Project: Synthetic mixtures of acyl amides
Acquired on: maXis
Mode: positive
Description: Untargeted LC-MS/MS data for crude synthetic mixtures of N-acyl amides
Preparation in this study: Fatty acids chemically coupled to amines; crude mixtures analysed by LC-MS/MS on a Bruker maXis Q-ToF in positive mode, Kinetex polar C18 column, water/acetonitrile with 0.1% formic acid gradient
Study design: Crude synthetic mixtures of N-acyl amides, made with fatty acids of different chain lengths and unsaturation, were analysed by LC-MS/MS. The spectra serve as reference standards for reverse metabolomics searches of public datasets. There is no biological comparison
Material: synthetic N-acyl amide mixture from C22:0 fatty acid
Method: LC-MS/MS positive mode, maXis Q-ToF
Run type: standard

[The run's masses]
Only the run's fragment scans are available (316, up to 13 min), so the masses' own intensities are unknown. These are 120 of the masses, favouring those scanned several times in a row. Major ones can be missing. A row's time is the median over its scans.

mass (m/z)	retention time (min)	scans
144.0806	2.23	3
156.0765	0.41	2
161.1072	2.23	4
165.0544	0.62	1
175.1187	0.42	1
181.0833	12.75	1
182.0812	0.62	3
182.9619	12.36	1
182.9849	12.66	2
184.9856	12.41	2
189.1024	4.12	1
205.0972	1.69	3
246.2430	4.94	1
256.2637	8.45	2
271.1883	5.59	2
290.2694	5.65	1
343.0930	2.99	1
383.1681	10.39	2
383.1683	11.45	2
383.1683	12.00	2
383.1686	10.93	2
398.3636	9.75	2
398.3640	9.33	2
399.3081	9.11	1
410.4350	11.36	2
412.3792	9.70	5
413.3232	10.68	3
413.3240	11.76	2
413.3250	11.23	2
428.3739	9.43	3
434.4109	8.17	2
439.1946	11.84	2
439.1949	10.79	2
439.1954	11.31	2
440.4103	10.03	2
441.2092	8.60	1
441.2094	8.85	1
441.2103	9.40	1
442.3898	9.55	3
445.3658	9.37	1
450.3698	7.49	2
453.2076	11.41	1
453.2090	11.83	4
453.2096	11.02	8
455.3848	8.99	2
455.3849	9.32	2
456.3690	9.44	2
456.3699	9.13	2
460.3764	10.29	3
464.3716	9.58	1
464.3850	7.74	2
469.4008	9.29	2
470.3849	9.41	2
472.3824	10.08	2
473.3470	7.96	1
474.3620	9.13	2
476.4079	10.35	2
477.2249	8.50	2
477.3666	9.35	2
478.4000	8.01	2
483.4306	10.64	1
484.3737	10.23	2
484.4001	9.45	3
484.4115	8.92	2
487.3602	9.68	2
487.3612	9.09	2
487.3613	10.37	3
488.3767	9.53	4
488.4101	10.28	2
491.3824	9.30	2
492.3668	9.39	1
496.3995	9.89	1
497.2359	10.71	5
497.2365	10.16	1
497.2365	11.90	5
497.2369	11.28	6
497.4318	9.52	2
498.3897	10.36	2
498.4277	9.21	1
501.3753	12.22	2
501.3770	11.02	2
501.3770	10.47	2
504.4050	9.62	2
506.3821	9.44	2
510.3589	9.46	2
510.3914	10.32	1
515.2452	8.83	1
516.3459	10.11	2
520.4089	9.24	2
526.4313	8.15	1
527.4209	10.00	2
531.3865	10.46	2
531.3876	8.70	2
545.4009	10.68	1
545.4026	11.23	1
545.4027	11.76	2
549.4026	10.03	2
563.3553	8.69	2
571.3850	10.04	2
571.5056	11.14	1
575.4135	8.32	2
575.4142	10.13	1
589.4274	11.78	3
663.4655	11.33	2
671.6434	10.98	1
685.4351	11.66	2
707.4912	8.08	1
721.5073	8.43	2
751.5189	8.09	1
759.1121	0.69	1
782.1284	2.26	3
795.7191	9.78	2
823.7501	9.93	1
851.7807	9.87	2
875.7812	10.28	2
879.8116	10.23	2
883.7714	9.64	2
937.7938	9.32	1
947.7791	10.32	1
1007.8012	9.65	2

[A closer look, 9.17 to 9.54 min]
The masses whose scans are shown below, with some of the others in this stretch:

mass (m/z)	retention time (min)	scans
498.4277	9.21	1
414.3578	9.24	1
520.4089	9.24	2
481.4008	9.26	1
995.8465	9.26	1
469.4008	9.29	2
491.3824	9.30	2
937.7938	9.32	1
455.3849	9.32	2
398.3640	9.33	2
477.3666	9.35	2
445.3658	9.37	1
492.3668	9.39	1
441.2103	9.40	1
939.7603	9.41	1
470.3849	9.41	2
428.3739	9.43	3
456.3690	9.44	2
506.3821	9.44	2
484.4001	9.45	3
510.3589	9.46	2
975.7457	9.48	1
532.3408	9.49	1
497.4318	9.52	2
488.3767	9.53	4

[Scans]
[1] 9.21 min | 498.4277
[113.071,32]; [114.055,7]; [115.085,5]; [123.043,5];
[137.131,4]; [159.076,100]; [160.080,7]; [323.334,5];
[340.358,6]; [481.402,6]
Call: Ion formula C28H56N3O4+; adduct and structure open. Confidence 0.99. Likely class: Carboxylic acids and derivatives.
Annotated peaks: 113.071: C5H9N2O+ | 114.055: C5H8NO2+ | 159.076: C6H11N2O3+ | 340.358: C22H46NO+

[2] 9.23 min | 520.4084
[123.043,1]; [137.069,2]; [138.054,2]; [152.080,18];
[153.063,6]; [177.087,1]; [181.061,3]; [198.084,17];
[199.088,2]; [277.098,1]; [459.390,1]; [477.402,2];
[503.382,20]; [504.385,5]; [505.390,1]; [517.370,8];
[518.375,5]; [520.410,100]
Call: C28H55N3NaO4+; most likely C28H55N3O4 as [M+Na]+. No structure assigned. Confidence 0.91. Likely class: Carboxylic acids and derivatives.
Annotated peaks: 137.069: C5H10N2NaO+ | 138.054: C7H8NO2+ | 152.080: C5H11N3NaO+ | 153.063: C5H10N2NaO2+ | 177.087: C6H13N2O4+ | 181.061: C8H9N2O3+ | 198.084: C6H13N3NaO3+ | 459.390: C27H52N2NaO2+ (loss of CH3NO2) | 477.402: C27H54N2NaO3+ (loss of HNCO) | 503.382: C28H52N2NaO4+ (loss of NH3) | 520.410: C28H55N3NaO4+ (precursor)
Candidates for C28H55N3O4 [M+Na]+, with the chance of each: Citrulline-C22:0, CCCCCCCCCCCCCCCCCCCCCC(=O)NC(CCCNC(N)=O)C(=O)O (in silico), p=0.19 | none of these, p=0.81

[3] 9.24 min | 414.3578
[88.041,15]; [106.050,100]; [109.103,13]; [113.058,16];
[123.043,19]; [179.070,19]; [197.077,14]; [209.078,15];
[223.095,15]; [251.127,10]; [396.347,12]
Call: Ion formula C24H48NO4+; adduct and structure open.

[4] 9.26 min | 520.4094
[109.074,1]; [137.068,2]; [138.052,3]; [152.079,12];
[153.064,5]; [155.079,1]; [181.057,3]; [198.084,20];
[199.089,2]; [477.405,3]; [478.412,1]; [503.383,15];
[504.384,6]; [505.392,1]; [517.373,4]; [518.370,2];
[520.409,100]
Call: C28H55N3NaO4+; most likely C28H55N3O4 as [M+Na]+. No structure assigned. Confidence 0.92. Likely class: Carboxylic acids and derivatives.
Annotated peaks: 109.074: C4H10N2Na+ | 137.068: C5H10N2NaO+ | 138.052: C5H9NNaO2+ | 152.079: C5H11N3NaO+ | 153.064: C5H10N2NaO2+ | 155.079: C5H12N2NaO2+ | 181.057: C6H10N2NaO3+ | 198.084: C6H13N3NaO3+ | 520.409: C28H55N3NaO4+ (precursor)
Candidates for C28H55N3O4 [M+Na]+, with the chance of each: Citrulline-C22:0, CCCCCCCCCCCCCCCCCCCCCC(=O)NC(CCCNC(N)=O)C(=O)O (in silico), p=0.19 | none of these, p=0.81

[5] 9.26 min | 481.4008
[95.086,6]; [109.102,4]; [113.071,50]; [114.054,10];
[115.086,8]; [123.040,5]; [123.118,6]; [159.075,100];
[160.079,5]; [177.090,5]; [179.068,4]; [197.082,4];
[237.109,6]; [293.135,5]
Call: Ion formula C28H53N2O4+; adduct and structure open. This ion alone may not settle the call. Confidence 0.96.
Annotated peaks: 113.071: C5H9N2O+ | 114.054: C5H8NO2+ | 115.086: C5H11N2O+ | 159.075: C6H11N2O3+ | 177.090: C11H13O2+

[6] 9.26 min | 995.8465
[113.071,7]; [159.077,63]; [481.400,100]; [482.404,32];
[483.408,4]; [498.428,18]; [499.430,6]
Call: C56H111N6O8+; most likely C28H55N3O4 as [2M+H]+. No structure assigned. Confidence 0.91. Likely class: Carboxylic acids and derivatives. This ion alone may not settle the call.
Annotated peaks: 113.071: C5H9N2O+ | 159.077: C6H11N2O3+

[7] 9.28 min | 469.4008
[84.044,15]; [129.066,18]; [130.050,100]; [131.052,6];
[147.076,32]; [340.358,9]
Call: Ion formula C27H53N2O4+; adduct and structure open. Confidence 0.99. Likely class: Carboxylic acids and derivatives.
Annotated peaks: 84.044: C4H6NO+ | 129.066: C5H9N2O2+ | 130.050: C5H8NO3+ | 147.076: C5H11N2O3+

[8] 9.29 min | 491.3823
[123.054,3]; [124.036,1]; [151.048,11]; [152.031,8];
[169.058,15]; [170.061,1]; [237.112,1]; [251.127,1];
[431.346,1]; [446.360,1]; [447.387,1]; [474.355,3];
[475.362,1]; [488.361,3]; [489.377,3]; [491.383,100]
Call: C27H52N2NaO4+; most likely C27H52N2O4 as [M+Na]+. No structure assigned. Confidence 0.99. Likely class: Carboxylic acids and derivatives.
Annotated peaks: 124.036: C4H7NNaO2+ | 151.048: C5H8N2NaO2+ | 152.031: C5H7NNaO3+ | 169.058: C5H10N2NaO3+ | 237.112: C13H17O4+ | 251.127: C14H19O4+ | 446.360: C26H49NNaO3+ (loss of CH3NO) | 474.355: C27H49NNaO4+ (loss of NH3)
Candidates for C27H52N2O4 [M+Na]+, with the chance of each: Gln-C22:0, CCCCCCCCCCCCCCCCCCCCCC(=O)NC(CCC(N)=O)C(=O)O (in silico), p=0.21 | none of these, p=0.79

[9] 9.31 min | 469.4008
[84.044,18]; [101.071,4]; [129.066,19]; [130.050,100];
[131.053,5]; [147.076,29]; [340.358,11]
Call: Appears at about the same time as scan 8, and together they fit one molecule, C27H52N2O4, as [M+Na]+ there and [M+H]+ here. The ion is then C27H53N2O4+.
Annotated peaks: 84.044: C4H6NO+ | 101.071: C4H9N2O+ | 129.066: C5H9N2O2+ | 130.050: C5H8NO3+ | 147.076: C5H11N2O3+

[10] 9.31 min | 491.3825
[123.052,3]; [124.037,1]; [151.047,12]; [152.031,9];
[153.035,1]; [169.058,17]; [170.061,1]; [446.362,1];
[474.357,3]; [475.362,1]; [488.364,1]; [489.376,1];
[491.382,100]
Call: C27H52N2NaO4+; most likely C27H52N2O4 as [M+Na]+. No structure assigned. Confidence 0.99. Likely class: Carboxylic acids and derivatives.
Annotated peaks: 124.037: C4H7NNaO2+ | 151.047: C5H8N2NaO2+ | 152.031: C5H7NNaO3+ | 169.058: C5H10N2NaO3+
Candidates for C27H52N2O4 [M+Na]+, with the chance of each: Gln-C22:0, CCCCCCCCCCCCCCCCCCCCCC(=O)NC(CCC(N)=O)C(=O)O (in silico), p=0.21 | none of these, p=0.79

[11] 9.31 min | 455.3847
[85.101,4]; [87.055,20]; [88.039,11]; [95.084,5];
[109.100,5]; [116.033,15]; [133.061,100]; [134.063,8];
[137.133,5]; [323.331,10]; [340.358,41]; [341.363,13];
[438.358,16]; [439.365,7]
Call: C26H51N2O4+; most likely C26H50N2O4 as [M+H]+. No structure assigned. Confidence 0.99. Likely class: Carboxylic acids and derivatives.
Annotated peaks: 85.101: C6H13+ | 87.055: C3H7N2O+ | 88.039: C3H6NO2+ | 109.100: C8H13+ | 116.033: C4H6NO3+ | 133.061: C4H9N2O3+ | 137.133: C10H17+ | 323.331: C22H43O+ | 340.358: C22H46NO+ | 438.358: C26H48NO4+ (loss of NH3)
Candidates for C26H50N2O4 [M+H]+, with the chance of each: 4-amino-2-(docosanoylamino)-4-oxobutanoic acid, CCCCCCCCCCCCCCCCCCCCCC(=O)NC(CC(N)=O)C(=O)O (in silico), p=0.11 | none of these, p=0.89

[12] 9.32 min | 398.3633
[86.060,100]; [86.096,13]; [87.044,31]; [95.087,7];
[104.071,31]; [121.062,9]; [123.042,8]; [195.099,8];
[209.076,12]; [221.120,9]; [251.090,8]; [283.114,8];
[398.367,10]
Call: C24H48NO3+; most likely C24H47NO3 as [M+H]+. No structure assigned. Confidence 0.98.
Annotated peaks: 86.060: C4H8NO+ | 86.096: C5H12N+ | 87.044: C4H7O2+ | 104.071: C4H10NO2+ | 398.367: C24H48NO3+ (precursor)
Candidates for C24H47NO3 [M+H]+, with the chance of each: GABA-C20:0, CCCCCCCCCCCCCCCCCCCC(=O)NCCCC(=O)O (in silico), p=0.10 | none of these, p=0.90

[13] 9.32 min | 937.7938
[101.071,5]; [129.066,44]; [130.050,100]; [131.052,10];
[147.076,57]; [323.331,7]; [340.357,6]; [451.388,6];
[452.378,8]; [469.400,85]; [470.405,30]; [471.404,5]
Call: Elutes with scan 8, and the two masses fit one molecule, C27H52N2O4, as [M+Na]+ there and [2M+H]+ here. The ion is then C54H105N4O8+.
Annotated peaks: 101.071: C4H9N2O+ | 129.066: C5H9N2O2+ | 130.050: C5H8NO3+ | 147.076: C5H11N2O3+ | 323.331: C22H43O+ | 340.357: C22H46NO+ | 451.388: C27H51N2O3+ | 469.400: C27H53N2O4+

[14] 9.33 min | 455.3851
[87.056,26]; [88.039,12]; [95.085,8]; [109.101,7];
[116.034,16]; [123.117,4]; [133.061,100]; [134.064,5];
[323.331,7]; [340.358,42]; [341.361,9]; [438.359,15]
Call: C26H51N2O4+; most likely C26H50N2O4 as [M+H]+. No structure assigned. Confidence 1.00. Likely class: Carboxylic acids and derivatives.
Annotated peaks: 87.056: C3H7N2O+ | 88.039: C3H6NO2+ | 95.085: C7H11+ | 109.101: C8H13+ | 116.034: C4H6NO3+ | 123.117: C9H15+ | 133.061: C4H9N2O3+
Candidates for C26H50N2O4 [M+H]+, with the chance of each: 4-amino-2-(docosanoylamino)-4-oxobutanoic acid, CCCCCCCCCCCCCCCCCCCCCC(=O)NC(CC(N)=O)C(=O)O (in silico), p=0.11 | none of these, p=0.89

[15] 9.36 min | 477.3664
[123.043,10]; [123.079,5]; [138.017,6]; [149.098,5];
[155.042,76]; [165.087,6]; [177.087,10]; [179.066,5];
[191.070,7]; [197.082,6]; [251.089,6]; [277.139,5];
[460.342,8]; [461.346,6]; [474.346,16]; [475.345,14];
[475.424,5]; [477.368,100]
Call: Elutes with scan 11, and the two masses fit one molecule, C26H50N2O4, as [M+H]+ there and [M+Na]+ here. So this ion is probably C26H50N2NaO4+.
Annotated peaks: 123.079: C8H11O+ | 138.017: C4H5NNaO3+ | 155.042: C4H8N2NaO3+ | 165.087: C5H13N2O4+ | 177.087: C6H13N2O4+ | 191.070: C11H11O3+ | 277.139: C14H22NaO4+ | 477.368: C26H50N2NaO4+ (precursor)
Candidates for C26H50N2O4 [M+Na]+, with the chance of each: 4-amino-2-(docosanoylamino)-4-oxobutanoic acid, CCCCCCCCCCCCCCCCCCCCCC(=O)NC(CC(N)=O)C(=O)O (in silico), p=0.12 | none of these, p=0.88

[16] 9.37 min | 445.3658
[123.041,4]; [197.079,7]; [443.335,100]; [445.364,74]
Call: Ion formula probably C27H50NaO3+. This ion alone may not settle the call.

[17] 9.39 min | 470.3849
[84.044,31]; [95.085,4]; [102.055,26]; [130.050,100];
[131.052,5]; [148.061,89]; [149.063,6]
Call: Ion formula C27H52NO5+; adduct and structure open. Confidence 1.00. Likely class: Carboxylic acids and derivatives.
Annotated peaks: 84.044: C4H6NO+ | 95.085: C7H11+ | 102.055: C4H8NO2+ | 130.050: C5H8NO3+ | 148.061: C5H10NO4+

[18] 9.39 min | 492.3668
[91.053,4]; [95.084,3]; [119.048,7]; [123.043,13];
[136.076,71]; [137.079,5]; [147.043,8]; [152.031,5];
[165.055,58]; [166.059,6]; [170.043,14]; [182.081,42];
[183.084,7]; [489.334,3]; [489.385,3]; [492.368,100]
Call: C27H51NNaO5+; most likely C27H51NO5 as [M+Na]+. No structure assigned. Confidence 0.93. Likely class: Carboxylic acids and derivatives. This ion alone may not settle the call.
Annotated peaks: 91.053: C7H7+ | 95.084: C7H11+ | 119.048: C8H7O+ | 136.076: C8H10NO+ | 147.043: C9H7O2+ | 152.031: C5H7NNaO3+ | 165.055: C9H9O3+ | 170.043: C5H9NNaO4+ | 182.081: C9H12NO3+ | 492.368: C27H51NNaO5+ (precursor)

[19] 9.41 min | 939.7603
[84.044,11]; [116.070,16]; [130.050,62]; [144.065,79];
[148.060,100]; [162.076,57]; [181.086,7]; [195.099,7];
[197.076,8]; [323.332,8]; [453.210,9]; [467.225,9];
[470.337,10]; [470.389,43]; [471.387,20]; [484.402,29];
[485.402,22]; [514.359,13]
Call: Comes out with scan 18, and together they fit one molecule, C27H51NO5, as [M+Na]+ there and [2M+H]+ here. The ion is then C54H103N2O10+.
Annotated peaks: 84.044: C4H6NO+ | 116.070: C5H10NO2+ | 130.050: C5H8NO3+ | 144.065: C6H10NO3+ | 148.060: C5H10NO4+ | 162.076: C6H12NO4+ | 181.086: C10H13O3+ | 197.076: C5H13N2O6+ | 453.210: C23H33O9+ | 467.225: C24H35O9+ | 470.337: C30H46O4+• | 470.389: C35H50+• | 484.402: C31H52N2O2+• | 485.402: C35H51N+• | 514.359: C24H52NO10+

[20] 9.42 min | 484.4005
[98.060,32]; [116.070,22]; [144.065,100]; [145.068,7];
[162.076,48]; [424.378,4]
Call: C28H54NO5+; most likely C28H53NO5 as [M+H]+. No structure assigned. Confidence 1.00. Likely class: Fatty Acyls.
Annotated peaks: 98.060: C5H8NO+ | 116.070: C5H10NO2+ | 144.065: C6H10NO3+ | 162.076: C6H12NO4+ | 424.378: C26H50NO3+ (loss of C2H4O2)
Candidates for C28H53NO5 [M+H]+, with the chance of each: 2-(docosanoylamino)hexanedioic acid, CCCCCCCCCCCCCCCCCCCCCC(=O)NC(CCCC(=O)O)C(=O)O (in silico), p=0.19 | none of these, p=0.81

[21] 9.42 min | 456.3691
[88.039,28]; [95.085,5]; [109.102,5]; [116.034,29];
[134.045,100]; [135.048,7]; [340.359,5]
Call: C26H50NO5+; most likely C26H49NO5 as [M+H]+. No structure assigned. Confidence 0.98. Likely class: Carboxylic acids and derivatives.
Annotated peaks: 88.039: C3H6NO2+ | 95.085: C7H11+ | 109.102: C8H13+ | 116.034: C4H6NO3+ | 134.045: C4H8NO4+

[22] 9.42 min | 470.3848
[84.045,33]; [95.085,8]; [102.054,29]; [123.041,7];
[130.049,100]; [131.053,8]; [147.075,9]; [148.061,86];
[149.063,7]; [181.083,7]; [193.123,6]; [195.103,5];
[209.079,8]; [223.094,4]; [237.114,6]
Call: Comes out with scan 18, and the two masses fit one molecule, C27H51NO5, as [M+Na]+ there and [M+H]+ here. The ion is then C27H52NO5+.
Annotated peaks: 95.085: C7H11+ | 102.054: C4H8NO2+ | 130.049: C5H8NO3+ | 148.061: C5H10NO4+ | 193.123: C12H17O2+
Candidates for C27H51NO5 [M+H]+, with the chance of each: Glu-C22:0, CCCCCCCCCCCCCCCCCCCCCC(=O)NC(CCC(=O)O)C(=O)O (in silico), p=0.11 | none of these, p=0.89

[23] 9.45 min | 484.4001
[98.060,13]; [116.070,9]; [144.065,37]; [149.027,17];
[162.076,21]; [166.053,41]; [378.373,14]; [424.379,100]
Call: Ion formula C28H54NO5+; adduct and structure open. Confidence 0.99. Likely class: Fatty Acyls.
Annotated peaks: 98.060: C5H8NO+ | 116.070: C5H10NO2+ | 144.065: C6H10NO3+ | 162.076: C6H12NO4+ | 378.373: C25H48NO+ | 424.379: C26H50NO3+ (loss of C2H4O2)

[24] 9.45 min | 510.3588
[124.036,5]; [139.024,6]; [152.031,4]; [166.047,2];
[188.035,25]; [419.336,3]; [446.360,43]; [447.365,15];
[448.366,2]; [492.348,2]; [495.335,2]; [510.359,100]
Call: C27H53NNaO4S+; most likely C27H53NO4S as [M+Na]+. No structure assigned. Confidence 0.90. Likely class: Carboxylic acids and derivatives. This ion alone may not settle the call.
Annotated peaks: 124.036: C4H7NNaO2+ | 152.031: C5H7NNaO3+ | 166.047: C6H9NNaO3+ | 188.035: C5H11NNaO3S+ | 446.360: C26H49NNaO3+ (loss of CH4OS) | 492.348: C27H51NNaO3S+ (loss of H2O) | 510.359: C27H53NNaO4S+ (precursor)

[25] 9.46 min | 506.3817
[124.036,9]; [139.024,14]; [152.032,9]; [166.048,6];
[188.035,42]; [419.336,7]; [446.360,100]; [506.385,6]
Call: Elutes with scan 20, and the two masses fit one molecule, C28H53NO5, as [M+H]+ there and [M+Na]+ here. Tentatively 2-(nonanoylamino)nonadecanedioic acid, CCCCCCCCC(=O)NC(CCCCCCCCCCCCCCCCC(=O)O)C(=O)O or a related isomer (C28H53NO5, [M+Na]+). Confidence 0.50.
Annotated peaks: 124.036: C4H7NNaO2+ | 152.032: C5H7NNaO3+ | 446.360: C26H49NNaO3+ (loss of C2H4O2) | 506.385: C28H53NNaO5+ (precursor)
Candidates for C28H53NO5 [M+Na]+, with the chance of each: 2-(nonanoylamino)nonadecanedioic acid, CCCCCCCCC(=O)NC(CCCCCCCCCCCCCCCCC(=O)O)C(=O)O, p=0.05 | 2-(docosanoylamino)hexanedioic acid, CCCCCCCCCCCCCCCCCCCCCC(=O)NC(CCCC(=O)O)C(=O)O (in silico), p=0.04 | 2-(tricosanoylamino)pentanedioic acid, CCCCCCCCCCCCCCCCCCCCCCC(=O)NC(CCC(=O)O)C(=O)O (in silico), p=0.03 | none of these, p=0.88

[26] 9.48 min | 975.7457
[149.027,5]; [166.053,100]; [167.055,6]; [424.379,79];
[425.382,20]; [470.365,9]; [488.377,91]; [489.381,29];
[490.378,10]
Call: Elutes with scan 24, and together they fit one molecule, C27H53NO4S, as [M+Na]+ there and [2M+H]+ here. That would make the ion C54H107N2O8S2+.
Annotated peaks: 149.027: C5H9O3S+ | 166.053: C5H12NO3S+ | 424.379: C26H50NO3+ | 470.365: C27H52NO3S+ | 488.377: C27H54NO4S+

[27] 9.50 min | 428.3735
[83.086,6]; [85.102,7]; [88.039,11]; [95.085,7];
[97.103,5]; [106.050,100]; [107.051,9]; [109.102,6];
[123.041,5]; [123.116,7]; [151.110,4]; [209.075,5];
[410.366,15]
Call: Ion formula C25H50NO4+; adduct and structure open. Confidence 1.00. Likely class: Carboxylic acids and derivatives.
Annotated peaks: 83.086: C6H11+ | 85.102: C6H13+ | 88.039: C3H6NO2+ | 95.085: C7H11+ | 106.050: C3H8NO3+ | 109.102: C8H13+ | 123.116: C9H15+

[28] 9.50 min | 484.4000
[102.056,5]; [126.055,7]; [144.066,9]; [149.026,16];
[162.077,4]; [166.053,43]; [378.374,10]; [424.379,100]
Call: Appears at about the same time as scan 25, and together they fit one molecule, C28H53NO5, as [M+Na]+ there and [M+H]+ here. So this ion is probably C28H54NO5+.
Annotated peaks: 102.056: C4H8NO2+ | 126.055: C6H8NO2+ | 144.066: C6H10NO3+ | 424.379: C26H50NO3+ (loss of C2H4O2)
Candidates for C28H53NO5 [M+H]+, with the chance of each: 2-(docosanoylamino)hexanedioic acid, CCCCCCCCCCCCCCCCCCCCCC(=O)NC(CCCC(=O)O)C(=O)O (in silico), p=0.11 | none of these, p=0.89

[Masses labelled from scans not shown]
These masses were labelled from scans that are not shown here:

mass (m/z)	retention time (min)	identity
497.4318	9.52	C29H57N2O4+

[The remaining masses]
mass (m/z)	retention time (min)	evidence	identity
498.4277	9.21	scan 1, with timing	probably [M+H]+ of the molecule that gives 520.4089 (C28H55N3O4)
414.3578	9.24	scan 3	probably C24H48NO4+
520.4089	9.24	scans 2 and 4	probably C28H55N3O4 [M+Na]+
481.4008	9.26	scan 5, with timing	probably [M+H-NH3]+ of the molecule that gives 995.8465 (C28H55N3O4)
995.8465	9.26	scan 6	probably C28H55N3O4 [2M+H]+
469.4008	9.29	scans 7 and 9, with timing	probably [M+H]+ of the molecule that gives 491.3824 (C27H52N2O4)
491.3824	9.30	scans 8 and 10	probably C27H52N2O4 [M+Na]+
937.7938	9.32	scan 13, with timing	probably [2M+H]+ of the molecule that gives 491.3824 (C27H52N2O4)
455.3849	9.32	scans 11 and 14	probably C26H50N2O4 [M+H]+
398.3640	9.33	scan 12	probably C24H47NO3 [M+H]+
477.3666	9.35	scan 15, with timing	probably [M+Na]+ of the molecule that gives 455.3849 (C26H50N2O4)
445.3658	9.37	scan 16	tentatively C27H50NaO3+
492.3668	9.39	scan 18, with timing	probably [M+Na]+ of the molecule that gives 470.3849 (C27H51NO5)
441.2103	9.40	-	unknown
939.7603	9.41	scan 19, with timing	probably [2M+H]+ of the molecule that gives 470.3849 (C27H51NO5)
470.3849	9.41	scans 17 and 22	probably C27H51NO5 [M+H]+
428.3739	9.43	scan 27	C25H50NO4+
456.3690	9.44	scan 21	probably C26H49NO5 [M+H]+
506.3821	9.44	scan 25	tentatively 2-(nonanoylamino)nonadecanedioic acid or an isomer, C28H53NO5 [M+Na]+
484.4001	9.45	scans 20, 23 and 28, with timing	probably [M+H]+ of the molecule that gives 506.3821 (tentatively 2-(nonanoylamino)nonadecanedioic acid or an isomer)
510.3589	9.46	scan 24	probably C27H53NO4S [M+Na]+
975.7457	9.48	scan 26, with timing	probably [2M+H]+ of the molecule that gives 510.3589 (C27H53NO4S)
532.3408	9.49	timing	probably [M+2Na-H]+ of the molecule that gives 510.3589 (C27H53NO4S)
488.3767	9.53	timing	probably [M+H]+ of the molecule that gives 510.3589 (C27H53NO4S)

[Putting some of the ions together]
- At 9.24 min, 2 masses probably come from one molecule, C28H55N3O4: 520.4089 [M+Na]+ and 498.4277 [M+H]+.
- At 9.26 min, 2 masses probably come from one molecule, C28H55N3O4: 995.8465 [2M+H]+ and 481.4008 [M+H-NH3]+.
- At 9.30 min, 3 masses probably come from one molecule, C27H52N2O4: 491.3824 [M+Na]+, 469.4008 [M+H]+ and 937.7938 [2M+H]+.
- At 9.32 min, 2 masses probably come from one molecule, C26H50N2O4: 455.3849 [M+H]+ and 477.3666 [M+Na]+.
- At 9.41 min, 3 masses probably come from one molecule, C27H51NO5: 470.3849 [M+H]+, 492.3668 [M+Na]+ and 939.7603 [2M+H]+.
- At 9.44 min, 2 masses probably come from one molecule, tentatively 2-(nonanoylamino)nonadecanedioic acid or an isomer (C28H53NO5): 506.3821 [M+Na]+ and 484.4001 [M+H]+.
- At 9.46 min, 4 masses probably come from one molecule, C27H53NO4S: 510.3589 [M+Na]+, 488.3767 [M+H]+, 532.3408 [M+2Na-H]+ and 975.7457 [2M+H]+.